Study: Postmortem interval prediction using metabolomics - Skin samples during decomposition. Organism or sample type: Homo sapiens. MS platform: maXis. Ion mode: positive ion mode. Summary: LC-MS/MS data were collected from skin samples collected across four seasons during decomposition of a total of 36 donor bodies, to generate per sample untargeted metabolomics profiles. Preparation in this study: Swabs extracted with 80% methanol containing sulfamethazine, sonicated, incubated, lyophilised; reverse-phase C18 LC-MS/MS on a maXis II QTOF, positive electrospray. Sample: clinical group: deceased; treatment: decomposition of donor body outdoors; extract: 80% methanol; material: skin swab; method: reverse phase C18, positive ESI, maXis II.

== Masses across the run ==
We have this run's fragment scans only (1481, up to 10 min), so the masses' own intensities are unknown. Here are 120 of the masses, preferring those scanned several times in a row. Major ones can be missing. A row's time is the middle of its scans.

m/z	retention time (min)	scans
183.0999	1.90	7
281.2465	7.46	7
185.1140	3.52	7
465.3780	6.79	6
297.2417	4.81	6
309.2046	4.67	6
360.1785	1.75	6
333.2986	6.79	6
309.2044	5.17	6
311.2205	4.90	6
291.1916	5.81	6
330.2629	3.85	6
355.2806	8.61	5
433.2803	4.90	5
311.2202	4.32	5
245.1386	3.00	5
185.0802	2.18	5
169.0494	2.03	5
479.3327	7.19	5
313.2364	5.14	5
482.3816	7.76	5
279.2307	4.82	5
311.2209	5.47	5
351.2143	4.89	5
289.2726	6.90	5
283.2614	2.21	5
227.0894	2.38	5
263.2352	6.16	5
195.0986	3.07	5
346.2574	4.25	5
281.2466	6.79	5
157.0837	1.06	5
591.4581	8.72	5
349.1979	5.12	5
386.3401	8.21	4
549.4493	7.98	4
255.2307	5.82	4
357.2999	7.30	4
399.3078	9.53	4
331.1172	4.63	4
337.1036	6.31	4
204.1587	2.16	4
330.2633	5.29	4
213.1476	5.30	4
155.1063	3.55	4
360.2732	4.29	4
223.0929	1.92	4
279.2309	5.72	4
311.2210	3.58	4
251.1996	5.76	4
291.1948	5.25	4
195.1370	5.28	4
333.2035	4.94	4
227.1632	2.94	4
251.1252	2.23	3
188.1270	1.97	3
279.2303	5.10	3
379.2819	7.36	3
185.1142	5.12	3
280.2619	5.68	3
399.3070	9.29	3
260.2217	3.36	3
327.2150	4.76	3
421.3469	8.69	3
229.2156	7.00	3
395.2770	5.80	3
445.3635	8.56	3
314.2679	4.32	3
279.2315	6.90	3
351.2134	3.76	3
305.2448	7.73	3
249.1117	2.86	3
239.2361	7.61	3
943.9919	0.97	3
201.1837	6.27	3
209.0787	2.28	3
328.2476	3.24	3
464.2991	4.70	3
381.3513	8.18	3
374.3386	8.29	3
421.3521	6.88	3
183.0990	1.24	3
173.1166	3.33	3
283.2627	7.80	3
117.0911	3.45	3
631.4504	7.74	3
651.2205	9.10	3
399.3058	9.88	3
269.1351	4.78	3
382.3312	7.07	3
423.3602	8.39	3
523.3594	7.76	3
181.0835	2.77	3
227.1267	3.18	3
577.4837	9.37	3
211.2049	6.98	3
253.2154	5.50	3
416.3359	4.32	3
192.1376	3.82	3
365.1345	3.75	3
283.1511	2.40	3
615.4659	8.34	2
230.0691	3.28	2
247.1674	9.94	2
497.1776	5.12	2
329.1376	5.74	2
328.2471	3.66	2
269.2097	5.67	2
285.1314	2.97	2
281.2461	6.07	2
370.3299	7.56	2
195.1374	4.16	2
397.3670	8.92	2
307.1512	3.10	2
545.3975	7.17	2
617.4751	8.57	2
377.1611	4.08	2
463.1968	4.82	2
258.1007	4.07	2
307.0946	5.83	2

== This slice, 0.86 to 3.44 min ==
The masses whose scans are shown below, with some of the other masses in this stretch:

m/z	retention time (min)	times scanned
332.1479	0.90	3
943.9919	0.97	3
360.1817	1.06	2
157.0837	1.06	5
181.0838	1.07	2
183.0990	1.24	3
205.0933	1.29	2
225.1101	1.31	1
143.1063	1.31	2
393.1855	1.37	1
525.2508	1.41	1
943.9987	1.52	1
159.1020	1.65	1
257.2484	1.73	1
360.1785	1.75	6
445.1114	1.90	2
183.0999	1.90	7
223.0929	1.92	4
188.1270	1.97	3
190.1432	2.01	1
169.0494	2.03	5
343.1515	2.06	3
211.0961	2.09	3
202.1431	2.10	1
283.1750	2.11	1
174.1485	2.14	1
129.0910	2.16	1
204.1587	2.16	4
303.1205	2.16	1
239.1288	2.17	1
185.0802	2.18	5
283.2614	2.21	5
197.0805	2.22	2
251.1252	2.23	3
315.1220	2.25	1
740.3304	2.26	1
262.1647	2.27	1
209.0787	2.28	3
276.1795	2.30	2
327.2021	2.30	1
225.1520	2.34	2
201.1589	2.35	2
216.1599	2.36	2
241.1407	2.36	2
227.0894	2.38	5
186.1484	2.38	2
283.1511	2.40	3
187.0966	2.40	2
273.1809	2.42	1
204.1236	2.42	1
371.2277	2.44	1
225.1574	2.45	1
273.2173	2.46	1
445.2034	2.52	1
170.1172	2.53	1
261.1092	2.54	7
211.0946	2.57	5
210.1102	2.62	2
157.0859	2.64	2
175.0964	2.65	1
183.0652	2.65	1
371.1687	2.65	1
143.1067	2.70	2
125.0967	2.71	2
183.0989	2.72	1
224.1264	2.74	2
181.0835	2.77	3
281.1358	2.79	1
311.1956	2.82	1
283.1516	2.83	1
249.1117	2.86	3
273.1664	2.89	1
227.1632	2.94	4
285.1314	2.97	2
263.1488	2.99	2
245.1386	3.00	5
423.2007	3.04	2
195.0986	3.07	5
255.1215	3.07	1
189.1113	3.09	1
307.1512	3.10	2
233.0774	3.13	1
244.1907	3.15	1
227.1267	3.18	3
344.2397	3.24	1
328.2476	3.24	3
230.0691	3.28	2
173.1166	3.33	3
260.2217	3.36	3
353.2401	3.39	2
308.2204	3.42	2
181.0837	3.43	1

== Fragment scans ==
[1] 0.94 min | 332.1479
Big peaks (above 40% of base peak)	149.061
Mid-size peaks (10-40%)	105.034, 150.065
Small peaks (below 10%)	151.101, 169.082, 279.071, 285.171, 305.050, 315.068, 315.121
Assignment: C18H18O5, seen as [M+NH4]+; assigned to Diethylene glycol dibenzoate, O=C(OCCOCCOC(=O)c1ccccc1)c1ccccc1. Class: Benzene and substituted derivatives.
Ranked candidates for C18H18O5 [M+NH4]+: Diethylene glycol dibenzoate, O=C(OCCOCCOC(=O)c1ccccc1)c1ccccc1 (95%) | none of these (5%)
Peak formulas, by exact mass: 105.034 = C7H5O+ benzoyl | 149.061 = C9H9O2+ (piece *CCOC(=O)c1ccccc1) | 315.121 = C18H19O5+ (NH3 lost)

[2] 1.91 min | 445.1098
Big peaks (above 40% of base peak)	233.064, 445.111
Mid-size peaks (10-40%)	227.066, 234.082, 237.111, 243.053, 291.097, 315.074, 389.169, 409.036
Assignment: The ion is C20H22NaO10+. Another ion of the same compound would help confirm this.
Peak formulas, by exact mass: 227.066 = C12H12NaO3+ | 291.097 = C17H16NaO3+ | 315.074 = C13H15O9+ | 445.111 = precursor

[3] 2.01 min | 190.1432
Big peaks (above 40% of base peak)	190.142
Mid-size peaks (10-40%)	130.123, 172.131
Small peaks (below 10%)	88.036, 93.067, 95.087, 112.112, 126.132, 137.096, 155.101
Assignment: The ion is C9H20NO3+. This scan alone may not settle the call.

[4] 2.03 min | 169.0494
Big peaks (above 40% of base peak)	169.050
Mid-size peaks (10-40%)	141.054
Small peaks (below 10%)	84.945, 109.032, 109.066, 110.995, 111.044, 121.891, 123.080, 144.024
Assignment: C8H9O4+; most likely C8H8O4 as [M+H]+. No structure assigned.

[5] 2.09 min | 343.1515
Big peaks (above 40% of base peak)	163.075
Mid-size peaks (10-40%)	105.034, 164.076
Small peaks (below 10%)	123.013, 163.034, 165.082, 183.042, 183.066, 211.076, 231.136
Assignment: [M+H]+ of C20H22O5; best candidate, uncertain: Di(propylene glycol) dibenzoate, CC(COCC(C)OC(=O)c1ccccc1)OC(=O)c1ccccc1. Class: Benzene and substituted derivatives.
Ranked candidates for C20H22O5 [M+H]+: Di(propylene glycol) dibenzoate, CC(COCC(C)OC(=O)c1ccccc1)OC(=O)c1ccccc1 (58%) | 2-(2-benzoyloxypropoxy)propyl benzoate, CC(COC(=O)c1ccccc1)OCC(C)OC(=O)c1ccccc1 (8%) | 3-(3-benzoyloxypropoxy)propyl benzoate, O=C(OCCCOCCCOC(=O)c1ccccc1)c1ccccc1 (7%) | none of these (27%)
Peak formulas, by exact mass: 105.034 = C7H5O+ | 163.075 = C10H11O2+ | 183.042 = C12H7O2+ | 183.066 = C9H11O4+ | 211.076 = C14H11O2+ | 231.136 = C15H19O2+

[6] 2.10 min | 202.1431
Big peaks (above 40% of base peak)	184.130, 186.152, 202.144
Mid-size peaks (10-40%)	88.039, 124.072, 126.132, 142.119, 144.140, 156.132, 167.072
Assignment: The ion is C10H20NO3+. This scan alone may not settle the call. Much of the strong signal is not assigned to this ion.

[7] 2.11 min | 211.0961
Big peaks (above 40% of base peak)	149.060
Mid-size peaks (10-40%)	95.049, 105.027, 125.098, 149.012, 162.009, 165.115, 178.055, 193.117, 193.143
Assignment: Ion formula probably C11H15O4+.

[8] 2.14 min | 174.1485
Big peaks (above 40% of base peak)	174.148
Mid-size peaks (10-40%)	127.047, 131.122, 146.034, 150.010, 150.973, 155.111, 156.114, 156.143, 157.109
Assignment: Ion formula probably C9H20NO2+.

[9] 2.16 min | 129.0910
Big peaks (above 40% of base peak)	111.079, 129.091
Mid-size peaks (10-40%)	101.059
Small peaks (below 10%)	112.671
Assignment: C7H13O2+; most likely C7H12O2 as [M+H]+. No structure assigned.
Ranked candidates for C7H12O2 [M+H]+: 2-heptenoic acid, CCCCC=CC(=O)O (24%) | 5-propyloxolan-2-one, CCCC1CCC(=O)O1 (6%) | 2,3-heptanedione, CCCCC(=O)C(C)=O (6%) | Cyclohexanecarboxylic acid, O=C(O)C1CCCCC1 (4%) | Ethyl 2-methylbut-2-enoate, CC=C(C)C(=O)OCC (3%) | none of these (57%)
Peak formulas, by exact mass: 101.059 = C5H9O2+ (C2H4 lost) | 111.079 = C7H11O+ (H2O lost) | 129.091 = precursor

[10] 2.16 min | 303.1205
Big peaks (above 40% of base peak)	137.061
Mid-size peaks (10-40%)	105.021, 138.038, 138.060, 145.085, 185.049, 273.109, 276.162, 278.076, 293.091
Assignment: Ion formula probably C17H19O5+. This scan alone may not settle the call. Much of the strong signal is not assigned to this ion.

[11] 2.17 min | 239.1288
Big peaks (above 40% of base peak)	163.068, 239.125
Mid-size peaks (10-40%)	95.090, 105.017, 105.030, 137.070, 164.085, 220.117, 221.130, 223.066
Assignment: Ion formula probably C13H19O4+. This scan alone may not settle the call. Much of the strong signal is not assigned to this ion.

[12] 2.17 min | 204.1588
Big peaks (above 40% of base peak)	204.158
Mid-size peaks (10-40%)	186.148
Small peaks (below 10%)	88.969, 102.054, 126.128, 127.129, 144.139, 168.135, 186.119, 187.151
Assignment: [M+H]+ of C10H21NO3; a weak lead is CCCCCCNC(C(=O)O)C(C)O or something close to it. Class: Carboxylic acids and derivatives. This scan alone may not settle the call.
Ranked candidates for C10H21NO3 [M+H]+: CCCCCCNC(C(=O)O)C(C)O (35%) | none of these (65%)
Peak formulas, by exact mass: 102.054 = C4H8NO2+ | 126.128 = C8H16N+ (C2H6O3 lost) | 144.139 = C8H18NO+ (C2H4O2 lost) | 186.148 = C10H20NO2+ (H2O lost) | 204.158 = precursor

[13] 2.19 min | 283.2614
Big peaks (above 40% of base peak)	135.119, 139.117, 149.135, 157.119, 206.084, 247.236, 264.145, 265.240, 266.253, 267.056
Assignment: The ion is C18H35O2+. This scan alone may not settle the call. Much of the strong signal is not assigned to this ion.

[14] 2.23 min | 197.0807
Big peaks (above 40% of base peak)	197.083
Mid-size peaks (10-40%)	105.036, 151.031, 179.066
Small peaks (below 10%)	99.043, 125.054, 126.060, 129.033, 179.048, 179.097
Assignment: Ion formula probably C10H13O4+. This scan alone may not settle the call.

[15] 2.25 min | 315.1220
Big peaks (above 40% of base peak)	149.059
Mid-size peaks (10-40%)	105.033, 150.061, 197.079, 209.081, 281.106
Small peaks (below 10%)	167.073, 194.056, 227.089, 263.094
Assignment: Ion formula probably C18H19O5+.
Ranked candidates for C18H18O5 [M+H]+: Diethylene glycol dibenzoate, O=C(OCCOCCOC(=O)c1ccccc1)c1ccccc1 (21%) | none of these (79%)
Peak formulas, by exact mass: 105.033 = C7H5O+ | 149.059 = C9H9O2+ | 209.081 = C11H13O4+ | 263.094 = C14H15O5+ (C4H4 lost)

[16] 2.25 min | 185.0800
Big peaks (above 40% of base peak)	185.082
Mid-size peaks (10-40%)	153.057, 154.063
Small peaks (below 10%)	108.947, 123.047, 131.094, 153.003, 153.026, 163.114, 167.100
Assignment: The ion is C9H13O4+. This scan alone may not settle the call.

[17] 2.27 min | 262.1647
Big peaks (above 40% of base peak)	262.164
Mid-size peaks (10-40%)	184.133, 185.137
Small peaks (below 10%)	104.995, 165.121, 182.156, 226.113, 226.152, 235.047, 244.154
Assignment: The ion is C12H24NO5+. This scan alone may not settle the call.

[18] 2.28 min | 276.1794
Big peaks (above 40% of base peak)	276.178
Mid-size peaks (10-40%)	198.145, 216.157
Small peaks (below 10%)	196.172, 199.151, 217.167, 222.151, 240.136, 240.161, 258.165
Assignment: The ion is C13H26NO5+. This scan alone may not settle the call.

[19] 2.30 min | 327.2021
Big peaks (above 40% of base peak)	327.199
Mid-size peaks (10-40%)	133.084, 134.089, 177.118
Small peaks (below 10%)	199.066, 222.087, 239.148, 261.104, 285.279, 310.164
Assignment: Ion formula probably C14H31O8+. This scan alone may not settle the call.

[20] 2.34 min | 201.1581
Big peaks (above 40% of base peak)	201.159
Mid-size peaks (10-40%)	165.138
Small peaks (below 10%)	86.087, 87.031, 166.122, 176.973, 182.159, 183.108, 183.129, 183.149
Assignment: Neutral losses: H2O to 183.149, H2O + NH3 to 166.122, 2 H2O to 165.138.

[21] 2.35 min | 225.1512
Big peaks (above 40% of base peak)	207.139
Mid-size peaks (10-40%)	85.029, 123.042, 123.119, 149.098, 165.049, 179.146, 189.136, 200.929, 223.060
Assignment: Neutral losses: CH2O2 to 179.146. By mass alone: 85.029 C4H5O2+.

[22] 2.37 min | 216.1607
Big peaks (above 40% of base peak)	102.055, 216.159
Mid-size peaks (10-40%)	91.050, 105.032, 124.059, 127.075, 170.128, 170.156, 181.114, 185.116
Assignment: C11H22NO3+; most likely C11H21NO3 as [M+H]+. No structure assigned. This scan alone may not settle the call.
Peak formulas, by exact mass: 102.055 = C4H8NO2+ | 105.032 = C7H5O+ | 127.075 = C7H11O2+ (C4H11NO lost) | 170.156 = C10H20NO+ (CH2O2 lost) | 185.116 = C10H17O3+ (CH5N lost) | 216.159 = precursor

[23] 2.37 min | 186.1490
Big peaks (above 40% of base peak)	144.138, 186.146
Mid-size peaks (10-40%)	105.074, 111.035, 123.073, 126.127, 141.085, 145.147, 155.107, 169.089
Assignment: Neutral losses: CH5N to 155.107, C2H2O to 144.138. By mass alone: 126.127 C8H16N+. Formula candidates: C10H20NO2+, score 0.13.

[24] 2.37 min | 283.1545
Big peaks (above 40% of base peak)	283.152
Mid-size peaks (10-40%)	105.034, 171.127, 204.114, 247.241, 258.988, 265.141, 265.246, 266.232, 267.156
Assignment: Ion formula probably C15H23O5+. This scan alone may not settle the call.

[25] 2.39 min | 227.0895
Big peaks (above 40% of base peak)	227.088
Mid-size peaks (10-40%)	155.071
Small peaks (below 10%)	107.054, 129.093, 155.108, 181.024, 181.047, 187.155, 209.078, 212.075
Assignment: Neutral losses: C2H6O to 181.047. By mass alone: 155.108 C9H15O2+, 129.093 C7H13O2+.

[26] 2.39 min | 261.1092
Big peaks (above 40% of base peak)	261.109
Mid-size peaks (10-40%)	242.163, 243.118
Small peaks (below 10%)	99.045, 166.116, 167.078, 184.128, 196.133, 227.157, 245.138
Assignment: Ion formula probably C13H18NaO4+. Another ion of the same compound would help confirm this.

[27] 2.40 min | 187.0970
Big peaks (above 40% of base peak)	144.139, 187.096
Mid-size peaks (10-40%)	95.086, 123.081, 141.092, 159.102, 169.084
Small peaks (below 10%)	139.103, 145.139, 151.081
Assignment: Ion formula probably C9H15O4+. This scan alone may not settle the call.

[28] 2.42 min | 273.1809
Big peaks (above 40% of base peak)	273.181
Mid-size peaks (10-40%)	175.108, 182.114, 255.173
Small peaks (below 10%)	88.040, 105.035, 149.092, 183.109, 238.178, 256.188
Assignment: Neutral losses: H2O to 255.173. By mass alone: 88.040 C3H6NO2+.

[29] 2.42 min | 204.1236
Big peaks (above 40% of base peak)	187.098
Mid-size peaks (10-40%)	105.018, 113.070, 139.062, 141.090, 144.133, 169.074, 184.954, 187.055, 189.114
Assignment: C9H18NO4+; most likely C9H14O4 as [M+NH4]+. No structure assigned. This scan alone may not settle the call.
Peak formulas, by exact mass: 105.018 = C3H5O4+ (C6H13N lost) | 141.090 = C8H13O2+ (CH5NO2 lost) | 187.098 = C9H15O4+ (NH3 lost)

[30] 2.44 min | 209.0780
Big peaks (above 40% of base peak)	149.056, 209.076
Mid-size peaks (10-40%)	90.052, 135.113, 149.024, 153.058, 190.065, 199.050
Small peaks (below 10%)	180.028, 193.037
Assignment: Ion formula probably C9H14NaO4+. This scan alone may not settle the call.

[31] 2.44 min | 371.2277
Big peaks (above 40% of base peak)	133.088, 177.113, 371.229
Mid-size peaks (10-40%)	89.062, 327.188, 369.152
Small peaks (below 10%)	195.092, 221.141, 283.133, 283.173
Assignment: The ion is C16H35O9+. This scan alone may not settle the call.

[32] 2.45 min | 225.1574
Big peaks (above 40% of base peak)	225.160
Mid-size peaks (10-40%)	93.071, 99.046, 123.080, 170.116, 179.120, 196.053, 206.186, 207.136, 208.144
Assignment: Ion formula probably C12H21N2O2+. This scan alone may not settle the call.

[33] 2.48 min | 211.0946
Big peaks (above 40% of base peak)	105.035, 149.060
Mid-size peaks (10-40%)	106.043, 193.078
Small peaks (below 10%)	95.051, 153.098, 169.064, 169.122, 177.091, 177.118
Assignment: Ion formula probably C11H15O4+.
Ranked candidates for C11H14O4 [M+H]+: 2-(2-Hydroxyethoxy)ethyl benzoate, O=C(OCCOCCO)c1ccccc1 (32%) | 2-(methoxymethoxy)ethyl benzoate, COCOCCOC(=O)c1ccccc1 (3%) | none of these (65%)
Peak formulas, by exact mass: 95.051 = C6H7O+ | 105.035 = C7H5O+ | 149.060 = C9H9O2+ (C2H6O2 lost)

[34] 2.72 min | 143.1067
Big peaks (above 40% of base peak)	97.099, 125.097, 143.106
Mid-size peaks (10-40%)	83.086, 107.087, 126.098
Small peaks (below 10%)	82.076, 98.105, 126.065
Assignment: C8H15O2+; most likely C8H14O2 as [M+H]+. No structure assigned. Class: Lactones.
Ranked candidates for C8H14O2 [M+H]+: CCCC1CCCC(=O)O1 (29%) | gamma-Octanolactone, CCCCC1CCC(=O)O1 (12%) | none of these (59%)
Peak formulas, by exact mass: 83.086 = C6H11+ (C2H4O2 lost) | 107.087 = C8H11+ (2 H2O lost) | 125.097 = C8H13O+ (H2O lost) | 143.106 = precursor

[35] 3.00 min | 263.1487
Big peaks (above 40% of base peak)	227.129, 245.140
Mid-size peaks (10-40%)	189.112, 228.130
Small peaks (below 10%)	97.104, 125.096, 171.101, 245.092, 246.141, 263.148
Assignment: C12H23O6+; most likely C12H22O6 as [M+H]+. No structure assigned. Class: Hydroxy acids and derivatives.
Peak formulas, by exact mass: 125.096 = C8H13O+ | 171.101 = C9H15O3+ (C3H8O3 lost) | 189.112 = C9H17O4+ (C3H6O2 lost) | 227.129 = C12H19O4+ (2 H2O lost) | 245.140 = C12H21O5+ (H2O lost) | 263.148 = precursor

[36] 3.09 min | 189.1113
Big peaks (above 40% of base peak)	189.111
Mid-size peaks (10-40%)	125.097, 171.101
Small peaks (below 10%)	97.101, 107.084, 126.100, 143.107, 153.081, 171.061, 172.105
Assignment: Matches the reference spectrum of Azelaic acid. Formula C9H16O4, ion [M+H]+, structure O=C(O)CCCCCCCC(=O)O. Lipid shorthand: FA 9:1;O2. A positional isomer or stereoisomer could give the same spectrum. Belongs to Fatty Acyls.
Peak formulas, by exact mass: 97.101 = C7H13+ (C2H4O4 lost) | 107.084 = C8H11+ | 125.097 = C8H13O+ (CH2O2 + H2O lost) | 143.107 = C8H15O2+ (CH2O2 lost) | 171.101 = C9H15O3+ (H2O lost) | 189.111 = precursor

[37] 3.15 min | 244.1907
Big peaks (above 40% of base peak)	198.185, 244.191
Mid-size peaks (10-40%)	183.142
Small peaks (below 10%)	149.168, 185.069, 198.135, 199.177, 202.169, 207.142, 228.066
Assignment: The ion is C13H26NO3+.
Peak formulas, by exact mass: 198.185 = C12H24NO+ (CH2O2 lost) | 244.191 = precursor

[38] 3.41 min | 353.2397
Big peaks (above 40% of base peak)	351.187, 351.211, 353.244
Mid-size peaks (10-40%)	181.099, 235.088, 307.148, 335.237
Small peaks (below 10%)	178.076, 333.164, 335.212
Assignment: Ion formula probably C19H33N2O4+. This scan alone may not settle the call.

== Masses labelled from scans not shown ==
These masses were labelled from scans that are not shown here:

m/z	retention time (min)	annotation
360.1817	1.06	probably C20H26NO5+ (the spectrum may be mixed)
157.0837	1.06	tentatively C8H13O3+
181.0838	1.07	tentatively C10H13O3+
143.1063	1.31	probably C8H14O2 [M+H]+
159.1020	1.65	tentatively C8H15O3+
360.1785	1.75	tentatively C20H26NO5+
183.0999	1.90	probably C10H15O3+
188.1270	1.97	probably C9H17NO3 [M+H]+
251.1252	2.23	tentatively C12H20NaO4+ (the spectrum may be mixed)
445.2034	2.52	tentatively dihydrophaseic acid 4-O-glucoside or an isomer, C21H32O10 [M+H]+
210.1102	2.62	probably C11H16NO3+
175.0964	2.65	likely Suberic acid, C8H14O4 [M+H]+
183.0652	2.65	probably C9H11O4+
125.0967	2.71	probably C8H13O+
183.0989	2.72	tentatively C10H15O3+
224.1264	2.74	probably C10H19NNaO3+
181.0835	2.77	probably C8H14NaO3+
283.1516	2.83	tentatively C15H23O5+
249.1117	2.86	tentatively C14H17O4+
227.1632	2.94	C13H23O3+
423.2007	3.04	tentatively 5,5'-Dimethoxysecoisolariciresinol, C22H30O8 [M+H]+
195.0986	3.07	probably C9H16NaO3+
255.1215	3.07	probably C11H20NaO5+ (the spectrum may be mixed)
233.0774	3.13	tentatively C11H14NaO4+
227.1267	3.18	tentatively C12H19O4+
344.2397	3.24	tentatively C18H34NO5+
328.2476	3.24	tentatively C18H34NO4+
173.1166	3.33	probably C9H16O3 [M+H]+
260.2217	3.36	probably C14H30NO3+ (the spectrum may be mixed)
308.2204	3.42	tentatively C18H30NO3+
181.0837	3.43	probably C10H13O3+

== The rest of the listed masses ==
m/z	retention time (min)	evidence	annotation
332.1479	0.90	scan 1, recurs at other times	Diethylene glycol dibenzoate, C18H18O5 [M+NH4]+, usually a lab contaminant (perhaps background, or a peak's tail)
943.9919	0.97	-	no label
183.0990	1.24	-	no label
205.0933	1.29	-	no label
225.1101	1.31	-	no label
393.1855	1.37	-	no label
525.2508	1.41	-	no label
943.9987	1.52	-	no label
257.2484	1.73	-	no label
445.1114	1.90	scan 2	probably C20H22NaO10+
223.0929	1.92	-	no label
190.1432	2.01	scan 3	probably C9H20NO3+
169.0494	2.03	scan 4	probably C8H8O4 [M+H]+
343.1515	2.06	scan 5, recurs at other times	tentatively Di(propylene glycol) dibenzoate, C20H22O5 [M+H]+, usually a lab contaminant (perhaps background, or a peak's tail)
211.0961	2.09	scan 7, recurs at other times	tentatively C11H15O4+ (perhaps background, or a peak's tail)
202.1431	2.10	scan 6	probably C10H20NO3+ (the spectrum may be mixed)
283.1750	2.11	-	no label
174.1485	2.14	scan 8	tentatively C9H20NO2+
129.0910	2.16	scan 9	probably C7H12O2 [M+H]+
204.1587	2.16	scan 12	tentatively CCCCCCNC(C(=O)O)C(C)O or an isomer, C10H21NO3 [M+H]+
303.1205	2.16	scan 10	tentatively C17H19O5+ (the spectrum may be mixed)
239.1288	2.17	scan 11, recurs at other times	tentatively C13H19O4+ (the spectrum may be mixed) (perhaps background, or a peak's tail)
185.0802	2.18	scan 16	probably C9H13O4+
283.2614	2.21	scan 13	probably C18H35O2+ (the spectrum may be mixed)
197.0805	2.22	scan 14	tentatively C10H13O4+
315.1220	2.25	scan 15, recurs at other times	tentatively C18H19O5+ (perhaps background, or a peak's tail)
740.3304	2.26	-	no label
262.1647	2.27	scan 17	probably C12H24NO5+
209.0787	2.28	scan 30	tentatively C9H14NaO4+
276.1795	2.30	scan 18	probably C13H26NO5+
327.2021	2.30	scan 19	tentatively C14H31O8+
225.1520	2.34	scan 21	no label
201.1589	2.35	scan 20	no label
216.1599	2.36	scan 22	probably C11H21NO3 [M+H]+
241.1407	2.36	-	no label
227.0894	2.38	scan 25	no label
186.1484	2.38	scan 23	no label
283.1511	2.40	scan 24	tentatively C15H23O5+
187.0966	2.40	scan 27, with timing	probably [M+H]+ of the molecule that gives 204.1236 (C9H14O4)
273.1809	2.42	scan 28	no label
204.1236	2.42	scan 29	probably C9H14O4 [M+NH4]+
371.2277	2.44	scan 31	probably C16H35O9+
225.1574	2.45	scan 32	tentatively C12H21N2O2+
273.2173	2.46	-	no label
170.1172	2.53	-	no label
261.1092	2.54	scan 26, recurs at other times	tentatively C13H18NaO4+ (perhaps background, or a peak's tail)
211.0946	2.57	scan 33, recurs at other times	tentatively C11H15O4+ (perhaps background, or a peak's tail)
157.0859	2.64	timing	probably [M+H-H2O]+ of the molecule that gives 175.0964 (likely Suberic acid)
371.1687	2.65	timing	probably [2M+Na]+ of the molecule that gives 175.0964 (likely Suberic acid)
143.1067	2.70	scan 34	probably C8H14O2 [M+H]+
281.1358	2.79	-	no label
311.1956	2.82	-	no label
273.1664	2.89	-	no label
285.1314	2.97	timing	probably [M+Na]+ of the molecule that gives 263.1488 (C12H22O6)
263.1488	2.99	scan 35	probably C12H22O6 [M+H]+
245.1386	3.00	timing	probably [M+H-H2O]+ of the molecule that gives 263.1488 (C12H22O6)
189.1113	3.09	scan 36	putatively Azelaic acid, C9H16O4 [M+H]+
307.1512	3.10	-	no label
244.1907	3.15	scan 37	C13H26NO3+
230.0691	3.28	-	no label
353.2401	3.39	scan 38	tentatively C19H33N2O4+

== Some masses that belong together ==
- At 2.42 min, 2 masses probably come from one molecule, C9H14O4: 204.1236 [M+NH4]+ and 187.0966 [M+H]+.
- At 2.65 min, 3 masses probably come from one molecule, likely Suberic acid (C8H14O4): 175.0964 [M+H]+, 157.0859 [M+H-H2O]+ and 371.1687 [2M+Na]+.
- At 2.99 min, 3 masses probably come from one molecule, C12H22O6: 263.1488 [M+H]+, 285.1314 [M+Na]+ and 245.1386 [M+H-H2O]+.